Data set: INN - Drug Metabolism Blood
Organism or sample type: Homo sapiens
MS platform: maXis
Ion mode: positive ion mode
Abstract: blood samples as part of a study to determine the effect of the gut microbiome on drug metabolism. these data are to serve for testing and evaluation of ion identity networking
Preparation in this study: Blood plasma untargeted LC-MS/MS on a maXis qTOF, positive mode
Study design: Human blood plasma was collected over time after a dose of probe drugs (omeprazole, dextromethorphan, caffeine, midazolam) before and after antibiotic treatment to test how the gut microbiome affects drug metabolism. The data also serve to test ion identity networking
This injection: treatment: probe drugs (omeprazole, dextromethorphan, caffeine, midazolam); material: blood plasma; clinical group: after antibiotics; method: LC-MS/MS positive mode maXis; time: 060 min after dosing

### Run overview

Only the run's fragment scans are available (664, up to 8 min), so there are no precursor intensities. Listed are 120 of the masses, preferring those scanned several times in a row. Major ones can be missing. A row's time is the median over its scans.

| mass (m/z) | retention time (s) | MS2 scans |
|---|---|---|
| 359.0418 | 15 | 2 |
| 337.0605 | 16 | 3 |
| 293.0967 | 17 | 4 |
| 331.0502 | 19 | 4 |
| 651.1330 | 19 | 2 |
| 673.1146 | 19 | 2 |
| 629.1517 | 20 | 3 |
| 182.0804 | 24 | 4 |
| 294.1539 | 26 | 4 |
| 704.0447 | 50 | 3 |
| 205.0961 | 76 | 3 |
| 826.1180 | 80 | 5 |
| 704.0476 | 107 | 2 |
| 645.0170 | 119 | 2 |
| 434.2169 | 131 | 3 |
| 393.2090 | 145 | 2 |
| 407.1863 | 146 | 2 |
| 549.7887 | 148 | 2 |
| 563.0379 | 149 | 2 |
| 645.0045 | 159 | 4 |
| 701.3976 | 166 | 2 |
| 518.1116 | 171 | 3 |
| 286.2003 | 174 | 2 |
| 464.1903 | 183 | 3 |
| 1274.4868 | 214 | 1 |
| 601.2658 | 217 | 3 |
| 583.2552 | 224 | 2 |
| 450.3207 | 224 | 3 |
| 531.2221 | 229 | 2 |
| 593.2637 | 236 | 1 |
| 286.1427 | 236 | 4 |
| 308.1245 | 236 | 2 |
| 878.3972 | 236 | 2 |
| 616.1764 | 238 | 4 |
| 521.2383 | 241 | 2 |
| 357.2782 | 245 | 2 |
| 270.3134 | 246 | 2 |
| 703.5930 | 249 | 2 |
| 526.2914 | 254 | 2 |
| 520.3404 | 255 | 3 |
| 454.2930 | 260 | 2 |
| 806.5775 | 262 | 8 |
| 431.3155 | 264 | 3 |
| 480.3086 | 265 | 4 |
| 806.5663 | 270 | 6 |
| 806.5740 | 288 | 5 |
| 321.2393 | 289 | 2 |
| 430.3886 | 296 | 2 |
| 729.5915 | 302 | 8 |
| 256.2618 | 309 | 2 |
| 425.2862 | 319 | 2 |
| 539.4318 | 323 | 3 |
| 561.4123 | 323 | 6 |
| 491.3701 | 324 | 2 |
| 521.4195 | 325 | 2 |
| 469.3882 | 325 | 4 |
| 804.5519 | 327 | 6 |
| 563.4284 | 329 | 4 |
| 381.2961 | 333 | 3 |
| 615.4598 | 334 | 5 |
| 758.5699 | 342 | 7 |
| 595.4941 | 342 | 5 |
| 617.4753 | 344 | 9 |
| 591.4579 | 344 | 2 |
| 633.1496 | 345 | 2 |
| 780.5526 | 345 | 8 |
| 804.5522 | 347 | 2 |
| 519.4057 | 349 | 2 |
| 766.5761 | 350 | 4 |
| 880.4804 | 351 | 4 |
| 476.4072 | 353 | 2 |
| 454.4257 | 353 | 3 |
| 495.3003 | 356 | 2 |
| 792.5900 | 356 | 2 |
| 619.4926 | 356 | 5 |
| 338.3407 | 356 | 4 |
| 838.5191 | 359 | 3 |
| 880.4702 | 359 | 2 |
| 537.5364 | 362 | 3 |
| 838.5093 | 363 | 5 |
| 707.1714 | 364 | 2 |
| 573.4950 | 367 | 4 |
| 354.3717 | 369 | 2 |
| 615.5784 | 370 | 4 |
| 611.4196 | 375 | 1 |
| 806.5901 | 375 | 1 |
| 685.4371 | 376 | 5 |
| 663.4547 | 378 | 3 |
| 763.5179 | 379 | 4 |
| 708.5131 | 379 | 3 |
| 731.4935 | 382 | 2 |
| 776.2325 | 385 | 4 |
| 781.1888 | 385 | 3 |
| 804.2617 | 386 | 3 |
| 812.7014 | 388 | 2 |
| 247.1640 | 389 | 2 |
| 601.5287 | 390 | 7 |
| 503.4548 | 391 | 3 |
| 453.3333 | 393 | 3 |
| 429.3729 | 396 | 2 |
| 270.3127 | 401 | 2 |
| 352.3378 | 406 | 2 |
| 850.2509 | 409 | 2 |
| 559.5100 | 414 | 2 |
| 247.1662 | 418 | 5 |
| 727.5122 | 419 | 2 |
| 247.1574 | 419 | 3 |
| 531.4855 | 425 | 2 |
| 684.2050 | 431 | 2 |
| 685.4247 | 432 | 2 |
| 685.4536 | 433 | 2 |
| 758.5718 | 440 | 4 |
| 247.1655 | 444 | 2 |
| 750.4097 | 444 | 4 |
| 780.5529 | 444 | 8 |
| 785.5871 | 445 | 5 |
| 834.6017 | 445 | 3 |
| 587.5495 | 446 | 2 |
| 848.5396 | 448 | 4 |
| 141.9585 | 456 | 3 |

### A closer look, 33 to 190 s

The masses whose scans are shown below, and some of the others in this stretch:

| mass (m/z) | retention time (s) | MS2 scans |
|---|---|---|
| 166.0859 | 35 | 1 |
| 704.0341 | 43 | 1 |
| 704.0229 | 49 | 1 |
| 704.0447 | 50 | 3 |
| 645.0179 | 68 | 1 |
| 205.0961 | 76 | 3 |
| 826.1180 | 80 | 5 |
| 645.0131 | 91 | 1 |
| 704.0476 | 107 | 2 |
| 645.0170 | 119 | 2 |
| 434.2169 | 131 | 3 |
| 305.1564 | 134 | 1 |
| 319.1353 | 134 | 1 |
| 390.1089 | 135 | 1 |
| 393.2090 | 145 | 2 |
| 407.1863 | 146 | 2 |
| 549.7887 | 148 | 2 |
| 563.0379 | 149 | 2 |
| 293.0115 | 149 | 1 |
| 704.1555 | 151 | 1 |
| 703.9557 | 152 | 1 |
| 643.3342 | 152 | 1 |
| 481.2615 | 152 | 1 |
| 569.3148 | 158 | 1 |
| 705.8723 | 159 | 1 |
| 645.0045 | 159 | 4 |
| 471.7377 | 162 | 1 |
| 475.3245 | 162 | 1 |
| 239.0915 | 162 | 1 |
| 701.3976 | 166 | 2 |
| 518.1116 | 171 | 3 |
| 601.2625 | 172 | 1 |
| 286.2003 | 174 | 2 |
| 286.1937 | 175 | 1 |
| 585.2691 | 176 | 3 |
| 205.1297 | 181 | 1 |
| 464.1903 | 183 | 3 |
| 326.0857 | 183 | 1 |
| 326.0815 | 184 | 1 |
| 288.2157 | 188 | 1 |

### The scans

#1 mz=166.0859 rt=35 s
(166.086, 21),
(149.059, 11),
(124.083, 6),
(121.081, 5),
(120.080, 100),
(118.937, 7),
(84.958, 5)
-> Ion formula C9H12NO2+; adduct and structure open. (p = 0.92).
Peak formulas, by exact mass: 166.086 = C9H12NO2+ precursor; 149.059 = C9H9O2+ (loss of NH3); 120.080 = C8H10N+ (loss of CH2O2)

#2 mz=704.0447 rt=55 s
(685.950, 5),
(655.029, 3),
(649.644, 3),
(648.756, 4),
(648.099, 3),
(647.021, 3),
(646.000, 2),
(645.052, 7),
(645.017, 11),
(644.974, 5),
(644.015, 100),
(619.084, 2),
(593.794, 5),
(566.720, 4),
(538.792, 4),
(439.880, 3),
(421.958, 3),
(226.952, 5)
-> Formula only (level 4): C19H21ClF3N3O20, [M+H]+.
Peak formulas, by exact mass: 644.974 = C16H13ClF3N2O20+ (loss of C3H9N)

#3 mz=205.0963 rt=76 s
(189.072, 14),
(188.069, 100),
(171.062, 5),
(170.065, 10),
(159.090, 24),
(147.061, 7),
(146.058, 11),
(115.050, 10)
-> [M+H]+ of C11H12N2O2; best candidate, uncertain: Tryptophan, NC(Cc1c[nH]c2ccccc12)C(=O)O. A better scan would help confirm this. (p = 0.68).
Peak formulas, by exact mass: 188.069 = C11H10NO2+ (loss of NH3); 115.050 = C4H7N2O2+ (loss of C7H6)
Candidates for C11H12N2O2 [M+H]+, with the chance of each: Tryptophan, NC(Cc1c[nH]c2ccccc12)C(=O)O (0.68); none of these (0.32)

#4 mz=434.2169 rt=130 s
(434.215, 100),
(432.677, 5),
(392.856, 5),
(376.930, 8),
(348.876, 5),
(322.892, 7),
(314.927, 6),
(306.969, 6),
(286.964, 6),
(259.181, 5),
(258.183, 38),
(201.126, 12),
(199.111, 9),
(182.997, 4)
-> Best ion formula, uncertain: C23H32NO7+. (p = 0.77).
Peak formulas, by exact mass: 434.215 = C23H32NO7+ precursor; 201.126 = C14H17O+; 199.111 = C14H15O+

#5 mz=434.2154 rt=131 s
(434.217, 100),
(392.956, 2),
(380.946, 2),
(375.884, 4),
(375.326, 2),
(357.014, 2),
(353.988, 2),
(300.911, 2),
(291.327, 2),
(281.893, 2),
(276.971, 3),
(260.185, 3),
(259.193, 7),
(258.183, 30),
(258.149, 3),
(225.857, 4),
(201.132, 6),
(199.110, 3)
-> Best ion formula, uncertain: C23H32NO7+. A better scan would help confirm this. (p = 0.74).
Peak formulas, by exact mass: 434.217 = C23H32NO7+ precursor; 258.149 = C16H20NO2+ (loss of C7H12O5); 199.110 = C14H15O+
Candidates for C23H31NO7 [M+H]+, with the chance of each: dextrorphan O-glucuronide, CN1CCC23CCCCC2C1Cc1ccc(OC2OC(C(=O)O)C(O)C(O)C2O)cc13 (0.24); CN1CCC23CCC1CC2CCc1ccc(OC2OC(C(=O)O)C(O)C(O)C2O)cc13 (0.03); none of these (0.73)

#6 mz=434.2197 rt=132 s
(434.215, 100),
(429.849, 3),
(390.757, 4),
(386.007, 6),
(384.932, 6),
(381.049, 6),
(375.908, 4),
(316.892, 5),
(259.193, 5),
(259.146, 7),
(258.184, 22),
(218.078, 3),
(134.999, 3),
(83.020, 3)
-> Ion formula C23H32NO7+; adduct and structure open. A better scan would help confirm this.

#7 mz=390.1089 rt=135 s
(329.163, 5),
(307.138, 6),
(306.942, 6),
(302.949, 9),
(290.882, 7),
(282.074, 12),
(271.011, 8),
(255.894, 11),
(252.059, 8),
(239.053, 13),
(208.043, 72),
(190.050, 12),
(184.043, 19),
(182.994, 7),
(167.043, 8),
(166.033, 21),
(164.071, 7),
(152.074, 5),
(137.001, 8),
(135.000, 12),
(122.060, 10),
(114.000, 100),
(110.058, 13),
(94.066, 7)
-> [M+H]+ of C18H19N3O5S; probably cefprozil, CC=CC1=C(C(=O)O)N2C(=O)C(NC(=O)C(N)c3ccc(O)cc3)C2SC1 or a near isomer. (p = 0.84). Class: Lactams.
Peak formulas, by exact mass: 282.074 = C16H12NO4+ (loss of C2H8N2OS); 239.053 = C15H11OS+ (loss of C3H9N3O4); 208.043 = C10H10NO2S+ (loss of C8H10N2O3); 190.050 = C10H8NO3+; 184.043 = C8H10NO2S+; 166.033 = C8H8NOS+; 164.071 = C9H10NO2+; 137.001 = C2H5N2O3S+; 122.060 = C7H8NO+; 114.000 = C4H4NOS+; 110.058 = C6H8NO+; 94.066 = C6H8N+

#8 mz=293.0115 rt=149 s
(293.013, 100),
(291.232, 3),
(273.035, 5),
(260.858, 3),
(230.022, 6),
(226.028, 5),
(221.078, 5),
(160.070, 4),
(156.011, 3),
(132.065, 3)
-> [M+Na]+ of C9H10N4O2S2; best candidate, uncertain: sulfamethizole, Cc1nnc(NS(=O)(=O)c2ccc(N)cc2)s1. This ion alone may not settle the call. (p = 0.61)

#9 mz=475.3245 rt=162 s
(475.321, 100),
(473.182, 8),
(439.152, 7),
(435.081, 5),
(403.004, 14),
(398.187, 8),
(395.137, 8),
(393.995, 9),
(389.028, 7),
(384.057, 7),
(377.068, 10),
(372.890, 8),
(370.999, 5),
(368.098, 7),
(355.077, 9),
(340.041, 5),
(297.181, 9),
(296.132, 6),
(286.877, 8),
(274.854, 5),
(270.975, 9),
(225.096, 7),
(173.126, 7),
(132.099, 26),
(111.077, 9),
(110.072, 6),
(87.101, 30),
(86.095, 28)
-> Ion formula C24H44N4NaO4+; adduct and structure open. This ion alone may not settle the call.

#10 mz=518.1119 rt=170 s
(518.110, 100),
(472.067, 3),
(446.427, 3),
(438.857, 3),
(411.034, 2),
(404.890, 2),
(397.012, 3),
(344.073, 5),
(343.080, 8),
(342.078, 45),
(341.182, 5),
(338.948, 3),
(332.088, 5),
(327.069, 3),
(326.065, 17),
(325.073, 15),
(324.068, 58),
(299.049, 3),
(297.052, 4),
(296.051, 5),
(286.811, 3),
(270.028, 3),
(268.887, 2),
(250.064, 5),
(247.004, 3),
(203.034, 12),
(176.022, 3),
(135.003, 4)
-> [M+H]+ of C24H21ClFN3O7; a weak lead is 1-hydroxymidazolam beta-glucuronide, O=C(O)C1OC(OCc2ncc3n2-c2ccc(Cl)cc2C(c2ccccc2F)=NC3)C(O)C(O)C1O or something close to it. (p = 0.63). Class: Benzodiazepines.
Peak formulas, by exact mass: 518.110 = C24H22ClFN3O7+ precursor; 472.067 = C22H16ClFN3O6+ (loss of C2H6O); 411.034 = C20H12ClN2O6+ (loss of C4H10FNO); 397.012 = C20H10ClO7+ (loss of C4H12FN3); 135.003 = C2H3N2O5+

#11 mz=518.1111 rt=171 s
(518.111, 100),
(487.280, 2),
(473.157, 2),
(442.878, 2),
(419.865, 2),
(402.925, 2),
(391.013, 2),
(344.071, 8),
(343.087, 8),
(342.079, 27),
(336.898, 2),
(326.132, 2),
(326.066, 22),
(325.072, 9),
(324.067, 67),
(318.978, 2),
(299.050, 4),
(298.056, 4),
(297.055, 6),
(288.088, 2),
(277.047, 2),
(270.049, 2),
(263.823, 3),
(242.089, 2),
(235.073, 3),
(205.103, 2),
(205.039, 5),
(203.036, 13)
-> [M+H]+ of C24H21ClFN3O7; a weak lead is 1-hydroxymidazolam beta-glucuronide, O=C(O)C1OC(OCc2ncc3n2-c2ccc(Cl)cc2C(c2ccccc2F)=NC3)C(O)C(O)C1O or something close to it. (p = 0.63) Class: Benzodiazepines.

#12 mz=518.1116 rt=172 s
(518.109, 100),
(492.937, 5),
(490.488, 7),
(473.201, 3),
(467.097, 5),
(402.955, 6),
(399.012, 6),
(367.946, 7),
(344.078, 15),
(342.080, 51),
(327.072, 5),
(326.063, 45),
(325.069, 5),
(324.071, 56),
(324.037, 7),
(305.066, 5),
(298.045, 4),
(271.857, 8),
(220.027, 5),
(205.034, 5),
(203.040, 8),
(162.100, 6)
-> [M+H]+ of C24H21ClFN3O7; a weak lead is 1-hydroxymidazolam beta-glucuronide, O=C(O)C1OC(OCc2ncc3n2-c2ccc(Cl)cc2C(c2ccccc2F)=NC3)C(O)C(O)C1O or something close to it. (p = 0.63). Class: Benzodiazepines.
Peak formulas, by exact mass: 518.109 = C24H22ClFN3O7+ precursor; 205.034 = C7H9O7+; 203.040 = C8H9ClFN2O+

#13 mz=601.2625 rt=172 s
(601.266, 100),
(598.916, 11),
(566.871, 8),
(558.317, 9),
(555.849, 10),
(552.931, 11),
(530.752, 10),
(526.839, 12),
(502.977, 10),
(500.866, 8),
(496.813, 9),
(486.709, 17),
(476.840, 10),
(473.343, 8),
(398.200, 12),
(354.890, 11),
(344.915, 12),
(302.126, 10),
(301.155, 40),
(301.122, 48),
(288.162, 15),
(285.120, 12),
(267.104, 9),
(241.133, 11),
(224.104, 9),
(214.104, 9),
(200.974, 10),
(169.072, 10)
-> Best ion formula, uncertain: C33H37N4O7+. A better scan would help confirm this. (p = 0.69).
Peak formulas, by exact mass: 601.266 = C33H37N4O7+ precursor; 301.155 = C17H21N2O3+; 241.133 = C15H17N2O+; 224.104 = C10H14N3O3+; 214.104 = C5H16N3O6+

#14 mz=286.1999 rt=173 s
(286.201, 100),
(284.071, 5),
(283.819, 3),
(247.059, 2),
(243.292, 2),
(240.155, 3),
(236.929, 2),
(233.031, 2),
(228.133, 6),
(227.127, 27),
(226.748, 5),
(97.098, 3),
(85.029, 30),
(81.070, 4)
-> Ion formula C15H28NO4+; adduct and structure open. A better scan would help confirm this. (p = 0.94).
Peak formulas, by exact mass: 286.201 = C15H28NO4+ precursor; 227.127 = C12H19O4+ (loss of C3H9N); 85.029 = C4H5O2+; 81.070 = C6H9+

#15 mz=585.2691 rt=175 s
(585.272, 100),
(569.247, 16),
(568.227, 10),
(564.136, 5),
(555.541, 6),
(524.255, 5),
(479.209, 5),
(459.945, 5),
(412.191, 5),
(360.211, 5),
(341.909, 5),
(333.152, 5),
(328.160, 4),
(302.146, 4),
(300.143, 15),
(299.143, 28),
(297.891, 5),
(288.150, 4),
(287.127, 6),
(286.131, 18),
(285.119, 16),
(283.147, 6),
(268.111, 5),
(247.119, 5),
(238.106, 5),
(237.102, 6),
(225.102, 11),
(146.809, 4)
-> Best ion formula, uncertain: C33H37N4O6+. (p = 0.84). Class: Tetrapyrroles and derivatives. A better scan would help confirm this.
Peak formulas, by exact mass: 585.272 = C33H37N4O6+ precursor; 524.255 = C32H34N3O4+ (loss of CH3NO2); 479.209 = C29H27N4O3+ (loss of C4H10O3); 300.143 = C14H22NO6+; 299.143 = C22H19O+; 288.150 = C19H18N3+; 285.119 = C11H17N4O5+; 268.111 = C20H14N+; 238.106 = C12H16NO4+; 237.102 = C15H13N2O+; 225.102 = C14H13N2O+
Candidates for C33H36N4O6 [M+H]+, with the chance of each: C=CC1=C(C)C(=O)NC1=Cc1[nH]c(Cc2[nH]c(C=C3NC(=O)C(C)=C3C=C)c(C)c2CCC(=O)O)c(CCC(=O)O)c1C (0.07); C=Cc1c(Cc2[nH]c(C=C3NC(=O)C(CCC(=O)O)=C3C)c(C)c2C=C)[nH]c(C=C2NC(=O)C(CCC(=O)O)=C2C)c1C (0.05); C=Cc1c(Cc2[nH]c(C=C3NC(=O)C(C)=C3CCC(=O)O)c(C)c2C=C)[nH]c(C=C2NC(=O)C(C)=C2CCC(=O)O)c1C (0.04); none of these (0.84)

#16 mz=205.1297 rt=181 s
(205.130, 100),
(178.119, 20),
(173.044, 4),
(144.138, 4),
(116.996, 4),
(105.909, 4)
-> Ion formula C10H18N2NaO+; adduct and structure open. A better scan would help confirm this. (p = 0.92).
Peak formulas, by exact mass: 205.130 = C10H18N2NaO+ precursor; 178.119 = C9H17NNaO+ (loss of HCN)

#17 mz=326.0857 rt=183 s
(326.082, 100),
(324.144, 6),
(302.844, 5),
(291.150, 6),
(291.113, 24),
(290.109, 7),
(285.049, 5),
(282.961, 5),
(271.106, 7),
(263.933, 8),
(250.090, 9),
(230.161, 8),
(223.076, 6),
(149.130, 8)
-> Ion formula C18H14ClFN3+; adduct and structure open.

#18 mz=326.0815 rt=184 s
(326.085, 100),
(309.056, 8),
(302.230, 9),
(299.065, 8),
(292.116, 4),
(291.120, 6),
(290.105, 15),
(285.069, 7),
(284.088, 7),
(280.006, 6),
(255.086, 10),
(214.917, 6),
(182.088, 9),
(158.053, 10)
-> Best ion formula, uncertain: C18H14ClFN3+. A better scan would help confirm this.

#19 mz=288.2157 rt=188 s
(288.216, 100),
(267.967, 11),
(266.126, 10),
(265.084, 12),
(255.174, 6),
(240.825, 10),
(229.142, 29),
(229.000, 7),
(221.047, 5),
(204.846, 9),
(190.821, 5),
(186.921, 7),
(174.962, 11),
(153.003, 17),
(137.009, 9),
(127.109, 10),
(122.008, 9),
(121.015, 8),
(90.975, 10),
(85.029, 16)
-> Ion formula C15H30NO4+; adduct and structure open. A better scan would help confirm this.

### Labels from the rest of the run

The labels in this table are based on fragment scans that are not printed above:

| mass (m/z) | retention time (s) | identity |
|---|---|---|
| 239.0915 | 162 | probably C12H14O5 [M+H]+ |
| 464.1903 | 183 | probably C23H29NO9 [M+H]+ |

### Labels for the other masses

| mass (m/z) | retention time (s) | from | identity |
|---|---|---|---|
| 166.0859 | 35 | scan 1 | C9H12NO2+ |
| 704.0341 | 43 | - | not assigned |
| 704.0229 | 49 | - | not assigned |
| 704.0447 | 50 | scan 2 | probably C19H21ClF3N3O20 [M+H]+ |
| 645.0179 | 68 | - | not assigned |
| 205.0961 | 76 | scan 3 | tentatively Tryptophan, C11H12N2O2 [M+H]+ |
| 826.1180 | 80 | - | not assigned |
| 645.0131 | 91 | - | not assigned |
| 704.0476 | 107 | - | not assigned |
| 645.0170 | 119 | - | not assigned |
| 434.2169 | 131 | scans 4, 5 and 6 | tentatively C23H32NO7+ |
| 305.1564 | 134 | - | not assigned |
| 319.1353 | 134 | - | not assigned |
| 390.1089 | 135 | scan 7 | likely cefprozil or an isomer, C18H19N3O5S [M+H]+ |
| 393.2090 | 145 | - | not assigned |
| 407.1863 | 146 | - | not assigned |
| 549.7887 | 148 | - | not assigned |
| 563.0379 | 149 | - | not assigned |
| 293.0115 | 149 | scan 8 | tentatively sulfamethizole, C9H10N4O2S2 [M+Na]+, often an added standard |
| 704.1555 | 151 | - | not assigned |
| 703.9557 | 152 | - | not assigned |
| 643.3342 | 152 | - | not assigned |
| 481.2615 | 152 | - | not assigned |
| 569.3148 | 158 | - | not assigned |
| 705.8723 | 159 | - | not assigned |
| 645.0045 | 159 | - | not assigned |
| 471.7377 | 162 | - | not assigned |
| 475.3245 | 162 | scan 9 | probably C24H44N4NaO4+ |
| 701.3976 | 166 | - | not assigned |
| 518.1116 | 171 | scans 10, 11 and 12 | tentatively 1-hydroxymidazolam beta-glucuronide or an isomer, C24H21ClFN3O7 [M+H]+ |
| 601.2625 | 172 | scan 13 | tentatively C33H37N4O7+ |
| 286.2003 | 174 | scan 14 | probably C15H28NO4+ |
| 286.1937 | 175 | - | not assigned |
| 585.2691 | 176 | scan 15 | tentatively C33H37N4O6+ |
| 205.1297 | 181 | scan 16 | probably C10H18N2NaO+ |
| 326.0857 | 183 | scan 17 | probably C18H14ClFN3+ |
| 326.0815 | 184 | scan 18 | tentatively C18H14ClFN3+ |
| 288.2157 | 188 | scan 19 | probably C15H30NO4+ |